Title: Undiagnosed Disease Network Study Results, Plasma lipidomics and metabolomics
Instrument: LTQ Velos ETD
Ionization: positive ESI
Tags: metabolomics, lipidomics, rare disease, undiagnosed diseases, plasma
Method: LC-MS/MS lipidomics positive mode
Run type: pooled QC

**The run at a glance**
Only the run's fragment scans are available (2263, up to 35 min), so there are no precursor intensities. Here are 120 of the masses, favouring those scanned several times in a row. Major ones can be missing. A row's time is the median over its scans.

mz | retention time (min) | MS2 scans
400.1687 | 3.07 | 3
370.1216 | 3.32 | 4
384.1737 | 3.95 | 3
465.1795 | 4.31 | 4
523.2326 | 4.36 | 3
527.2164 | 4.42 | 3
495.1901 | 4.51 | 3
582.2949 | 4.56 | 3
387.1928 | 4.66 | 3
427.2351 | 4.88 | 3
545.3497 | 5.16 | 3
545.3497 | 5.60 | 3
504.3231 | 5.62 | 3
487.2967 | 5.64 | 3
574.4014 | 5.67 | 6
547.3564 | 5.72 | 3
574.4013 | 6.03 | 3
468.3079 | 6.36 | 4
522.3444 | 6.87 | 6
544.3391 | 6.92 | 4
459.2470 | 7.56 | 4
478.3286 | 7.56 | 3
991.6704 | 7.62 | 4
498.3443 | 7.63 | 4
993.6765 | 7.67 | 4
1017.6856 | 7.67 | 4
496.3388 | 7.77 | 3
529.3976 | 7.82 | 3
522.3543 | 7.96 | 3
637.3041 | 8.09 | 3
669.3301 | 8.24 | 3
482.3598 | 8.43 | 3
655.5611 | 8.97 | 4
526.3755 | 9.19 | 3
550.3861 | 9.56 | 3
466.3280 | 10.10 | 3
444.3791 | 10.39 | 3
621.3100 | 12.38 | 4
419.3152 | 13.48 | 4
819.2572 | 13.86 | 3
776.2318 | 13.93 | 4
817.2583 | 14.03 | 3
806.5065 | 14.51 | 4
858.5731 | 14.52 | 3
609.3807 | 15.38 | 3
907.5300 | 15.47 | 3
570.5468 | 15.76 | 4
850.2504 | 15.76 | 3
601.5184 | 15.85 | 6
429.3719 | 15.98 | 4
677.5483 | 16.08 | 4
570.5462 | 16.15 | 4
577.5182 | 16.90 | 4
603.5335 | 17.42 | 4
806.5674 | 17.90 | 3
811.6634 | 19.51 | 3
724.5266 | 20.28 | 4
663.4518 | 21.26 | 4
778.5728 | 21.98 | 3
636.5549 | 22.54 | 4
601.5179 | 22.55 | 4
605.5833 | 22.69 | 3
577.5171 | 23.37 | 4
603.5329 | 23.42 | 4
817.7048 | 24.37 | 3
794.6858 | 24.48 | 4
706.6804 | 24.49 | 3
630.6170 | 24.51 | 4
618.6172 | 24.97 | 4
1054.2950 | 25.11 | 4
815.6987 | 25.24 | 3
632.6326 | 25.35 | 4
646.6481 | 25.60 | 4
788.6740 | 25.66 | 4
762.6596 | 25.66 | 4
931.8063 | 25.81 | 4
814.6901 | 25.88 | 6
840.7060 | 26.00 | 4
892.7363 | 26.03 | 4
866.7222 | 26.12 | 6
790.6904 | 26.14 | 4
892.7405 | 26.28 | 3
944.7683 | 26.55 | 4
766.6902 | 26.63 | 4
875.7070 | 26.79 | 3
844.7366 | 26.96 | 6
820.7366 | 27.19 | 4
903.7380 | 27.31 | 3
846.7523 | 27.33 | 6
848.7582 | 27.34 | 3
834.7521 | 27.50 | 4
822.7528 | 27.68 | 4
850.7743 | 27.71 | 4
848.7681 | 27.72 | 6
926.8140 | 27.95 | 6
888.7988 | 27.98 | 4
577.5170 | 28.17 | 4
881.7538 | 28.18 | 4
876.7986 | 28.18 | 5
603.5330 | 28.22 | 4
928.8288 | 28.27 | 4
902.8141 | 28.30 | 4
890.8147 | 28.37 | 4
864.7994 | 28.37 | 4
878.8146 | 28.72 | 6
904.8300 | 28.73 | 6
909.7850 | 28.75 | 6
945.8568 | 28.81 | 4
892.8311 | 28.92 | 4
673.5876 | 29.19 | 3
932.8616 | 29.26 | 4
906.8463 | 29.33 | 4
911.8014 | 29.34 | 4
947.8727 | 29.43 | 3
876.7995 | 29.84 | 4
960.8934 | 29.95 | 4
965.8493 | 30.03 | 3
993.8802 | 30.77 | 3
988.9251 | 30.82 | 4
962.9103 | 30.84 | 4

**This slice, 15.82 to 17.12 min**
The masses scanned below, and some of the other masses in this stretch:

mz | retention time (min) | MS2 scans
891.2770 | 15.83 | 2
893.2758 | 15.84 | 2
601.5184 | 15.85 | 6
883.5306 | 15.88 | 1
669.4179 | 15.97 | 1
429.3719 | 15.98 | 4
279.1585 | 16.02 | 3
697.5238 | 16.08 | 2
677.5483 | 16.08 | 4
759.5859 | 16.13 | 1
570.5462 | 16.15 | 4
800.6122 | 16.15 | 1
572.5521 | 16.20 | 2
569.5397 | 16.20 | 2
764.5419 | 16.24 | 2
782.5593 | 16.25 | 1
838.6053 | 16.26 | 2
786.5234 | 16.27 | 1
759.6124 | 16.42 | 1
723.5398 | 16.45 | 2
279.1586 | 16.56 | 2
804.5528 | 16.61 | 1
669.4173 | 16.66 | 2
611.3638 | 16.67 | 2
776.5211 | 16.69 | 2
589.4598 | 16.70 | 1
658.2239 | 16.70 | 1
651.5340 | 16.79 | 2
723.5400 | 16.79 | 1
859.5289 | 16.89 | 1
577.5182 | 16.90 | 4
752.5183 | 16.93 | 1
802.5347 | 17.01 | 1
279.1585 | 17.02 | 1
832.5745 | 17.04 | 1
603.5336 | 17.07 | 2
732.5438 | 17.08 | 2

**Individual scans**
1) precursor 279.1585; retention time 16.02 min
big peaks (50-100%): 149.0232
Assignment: C16H23O4+; most likely C16H22O4 as [M+H]+. No structure assigned. Confidence 0.75. Class: Benzene and substituted derivatives.
Candidates for C16H22O4 [M+H]+, with the chance of each:
  0.29 Dibutyl phthalate, CCCCOC(=O)c1ccccc1C(=O)OCCCC
  0.08 Diisobutyl phthalate, CC(C)COC(=O)c1ccccc1C(=O)OCC(C)C
  0.06 Octyl hydrogen phthalate, CCCCCCCCOC(=O)c1ccccc1C(=O)O
  0.05 MEHP, CCCCC(CC)COC(=O)c1ccccc1C(=O)O
  0.52 none of these
Peak formulas, by exact mass:
  149.0232 C8H5O3+

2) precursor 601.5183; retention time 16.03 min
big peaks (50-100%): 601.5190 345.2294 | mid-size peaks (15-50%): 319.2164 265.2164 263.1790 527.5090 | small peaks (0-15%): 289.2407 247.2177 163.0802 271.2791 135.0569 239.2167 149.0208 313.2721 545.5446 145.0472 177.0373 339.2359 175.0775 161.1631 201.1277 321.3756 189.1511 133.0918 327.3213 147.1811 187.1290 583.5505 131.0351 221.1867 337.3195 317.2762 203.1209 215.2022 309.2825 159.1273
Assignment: Composition C39H69O4+; not identified further. A better scan would help confirm this. Much of the strong signal is not assigned to this ion.

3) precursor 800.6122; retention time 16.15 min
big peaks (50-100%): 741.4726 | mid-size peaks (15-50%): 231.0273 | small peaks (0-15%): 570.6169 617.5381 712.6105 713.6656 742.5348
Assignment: Tentative composition C45H87NO8P+. A better scan would help confirm this. Much of the strong signal is not assigned to this ion.

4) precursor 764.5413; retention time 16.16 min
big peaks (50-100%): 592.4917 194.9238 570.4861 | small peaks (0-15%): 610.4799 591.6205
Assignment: Tentative composition C40H79NO10P+. A better scan would help confirm this. Confidence 0.71.
Peak formulas, by exact mass:
  570.4861 C37H64NO3+
  592.4917 C36H66NO5+

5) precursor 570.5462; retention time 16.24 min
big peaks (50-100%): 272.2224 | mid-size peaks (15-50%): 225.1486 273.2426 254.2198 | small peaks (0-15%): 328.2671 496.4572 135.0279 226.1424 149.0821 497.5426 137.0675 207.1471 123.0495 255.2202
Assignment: Small ions: 149.0821 C7H9N4+. Candidate ion formulas, none certain: C35H72NO4+, score 0.43.

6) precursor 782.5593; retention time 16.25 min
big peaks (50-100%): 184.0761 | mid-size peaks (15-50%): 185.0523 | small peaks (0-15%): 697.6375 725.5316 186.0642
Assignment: Tentative composition C44H79NO8P+. What was isolated is the M+2 isotope of that ion. Confidence 0.51.

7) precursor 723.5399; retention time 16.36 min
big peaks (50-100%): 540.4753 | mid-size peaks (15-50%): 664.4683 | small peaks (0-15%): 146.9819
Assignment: Tentatively the lipid SM 34:2;O2 (C39H77N2O6P, [M+Na]+). Confidence 0.55.
Peak formulas, by exact mass:
  146.9819 C2H5NaO4P+
  664.4683 C36H68NNaO6P+

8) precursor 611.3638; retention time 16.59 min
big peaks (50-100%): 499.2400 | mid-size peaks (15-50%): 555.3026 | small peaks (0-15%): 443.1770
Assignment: Tentative composition C40H52O3P+. Confidence 0.66. Class: Benzene and substituted derivatives.
Candidates for C40H51O3P [M+H]+, with the chance of each:
  0.10 CC(C)(C)c1ccc(OP(Oc2ccc(-c3ccccc3)cc2)Oc2ccc(C(C)(C)C)cc2C(C)(C)C)c(C(C)(C)C)c1 (in silico)
  0.90 none of these
Peak formulas, by exact mass:
  443.1770 C28H28O3P+
  499.2400 C32H36O3P+
  555.3026 C36H44O3P+

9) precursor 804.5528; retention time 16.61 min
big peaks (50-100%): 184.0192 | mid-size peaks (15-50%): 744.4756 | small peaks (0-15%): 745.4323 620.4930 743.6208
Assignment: Tentative composition C46H79NO8P+. A better scan would help confirm this. Much of the strong signal is not assigned to this ion.

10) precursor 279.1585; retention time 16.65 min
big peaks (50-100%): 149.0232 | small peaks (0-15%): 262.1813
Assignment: C16H23O4+; most likely C16H22O4 as [M+H]+. No structure assigned. Confidence 0.72. Class: Benzene and substituted derivatives. A better scan would help confirm this.
Candidates for C16H22O4 [M+H]+, with the chance of each:
  0.25 Diisobutyl phthalate, CC(C)COC(=O)c1ccccc1C(=O)OCC(C)C
  0.08 Dibutyl phthalate, CCCCOC(=O)c1ccccc1C(=O)OCCCC
  0.06 Octyl hydrogen phthalate, CCCCCCCCOC(=O)c1ccccc1C(=O)O
  0.61 none of these
Peak formulas, by exact mass:
  149.0232 C8H5O3+

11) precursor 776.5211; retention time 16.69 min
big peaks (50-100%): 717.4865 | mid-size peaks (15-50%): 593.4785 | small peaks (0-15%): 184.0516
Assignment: Likely the lipid PC 36:7 (C44H74NO8P, [M+H]+). A better scan would help confirm this. Confidence 0.70.
Peak formulas, by exact mass:
  717.4865 C42H70O7P+

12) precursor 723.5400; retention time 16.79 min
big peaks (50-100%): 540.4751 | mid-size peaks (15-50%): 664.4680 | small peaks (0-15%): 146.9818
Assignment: Tentatively the lipid SM 34:2;O2 (C39H77N2O6P, [M+Na]+). Confidence 0.55.
Peak formulas, by exact mass:
  146.9818 C2H5NaO4P+
  664.4680 C36H68NNaO6P+

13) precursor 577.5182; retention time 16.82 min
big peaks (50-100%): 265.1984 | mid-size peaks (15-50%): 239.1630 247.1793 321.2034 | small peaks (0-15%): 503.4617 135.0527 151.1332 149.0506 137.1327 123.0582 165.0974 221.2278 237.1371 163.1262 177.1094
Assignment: Composition C37H69O4+; not identified further. A better scan would help confirm this.

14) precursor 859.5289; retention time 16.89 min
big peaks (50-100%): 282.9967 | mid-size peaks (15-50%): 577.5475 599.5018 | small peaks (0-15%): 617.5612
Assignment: C43H81NaO13P+; most likely C43H81O13P as [M+Na]+. No structure assigned. Confidence 0.78. Class: Glycerophospholipids. A better scan would help confirm this.

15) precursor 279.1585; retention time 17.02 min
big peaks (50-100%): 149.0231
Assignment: C16H23O4+; most likely C16H22O4 as [M+H]+. No structure assigned. Confidence 0.78. Class: Benzene and substituted derivatives.
Candidates for C16H22O4 [M+H]+, with the chance of each:
  0.19 Diisobutyl phthalate, CC(C)COC(=O)c1ccccc1C(=O)OCC(C)C
  0.07 Dibutyl phthalate, CCCCOC(=O)c1ccccc1C(=O)OCCCC
  0.05 Octyl hydrogen phthalate, CCCCCCCCOC(=O)c1ccccc1C(=O)O
  0.69 none of these
Peak formulas, by exact mass:
  149.0231 C8H5O3+

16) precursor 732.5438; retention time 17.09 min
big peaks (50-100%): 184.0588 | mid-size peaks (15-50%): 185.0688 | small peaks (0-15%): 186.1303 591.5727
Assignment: Tentative composition C40H77NO8P+. What was isolated is the M+2 isotope of that ion.

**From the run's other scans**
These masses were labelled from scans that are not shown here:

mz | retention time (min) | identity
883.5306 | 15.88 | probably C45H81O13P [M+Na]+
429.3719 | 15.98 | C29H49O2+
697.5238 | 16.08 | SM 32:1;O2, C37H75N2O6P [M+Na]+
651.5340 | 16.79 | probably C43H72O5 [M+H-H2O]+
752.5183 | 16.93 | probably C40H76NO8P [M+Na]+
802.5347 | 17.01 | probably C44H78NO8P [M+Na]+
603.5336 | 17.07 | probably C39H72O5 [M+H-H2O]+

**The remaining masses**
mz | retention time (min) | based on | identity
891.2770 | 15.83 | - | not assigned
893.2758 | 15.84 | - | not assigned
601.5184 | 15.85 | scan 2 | probably C39H69O4+ (the spectrum may be mixed)
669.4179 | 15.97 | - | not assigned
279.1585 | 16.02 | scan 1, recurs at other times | probably C16H22O4 [M+H]+ (perhaps background, or a peak's tail)
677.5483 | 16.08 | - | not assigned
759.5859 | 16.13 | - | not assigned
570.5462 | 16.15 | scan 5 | not assigned
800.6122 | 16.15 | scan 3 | tentatively C45H87NO8P+ (the spectrum may be mixed)
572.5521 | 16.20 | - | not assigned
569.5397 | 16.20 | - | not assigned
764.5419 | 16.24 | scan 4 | tentatively C40H79NO10P+
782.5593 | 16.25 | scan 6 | perhaps an isotope peak of C44H79NO8P+
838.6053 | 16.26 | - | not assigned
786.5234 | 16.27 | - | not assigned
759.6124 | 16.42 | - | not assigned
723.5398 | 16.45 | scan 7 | tentatively SM 34:2;O2, C39H77N2O6P [M+Na]+
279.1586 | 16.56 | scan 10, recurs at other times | probably C16H22O4 [M+H]+ (perhaps background, or a peak's tail)
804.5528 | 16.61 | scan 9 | tentatively C46H79NO8P+ (the spectrum may be mixed)
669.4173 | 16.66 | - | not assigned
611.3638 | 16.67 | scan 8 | tentatively C40H52O3P+
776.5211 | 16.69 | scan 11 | likely PC 36:7, C44H74NO8P [M+H]+
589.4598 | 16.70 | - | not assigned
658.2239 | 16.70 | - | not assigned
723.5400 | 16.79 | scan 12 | tentatively SM 34:2;O2, C39H77N2O6P [M+Na]+
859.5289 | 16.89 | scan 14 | probably C43H81O13P [M+Na]+
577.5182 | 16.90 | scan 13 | probably C37H69O4+
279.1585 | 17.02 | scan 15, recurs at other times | probably C16H22O4 [M+H]+ (perhaps background, or a peak's tail)
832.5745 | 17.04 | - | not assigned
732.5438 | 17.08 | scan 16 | perhaps an isotope peak of C40H77NO8P+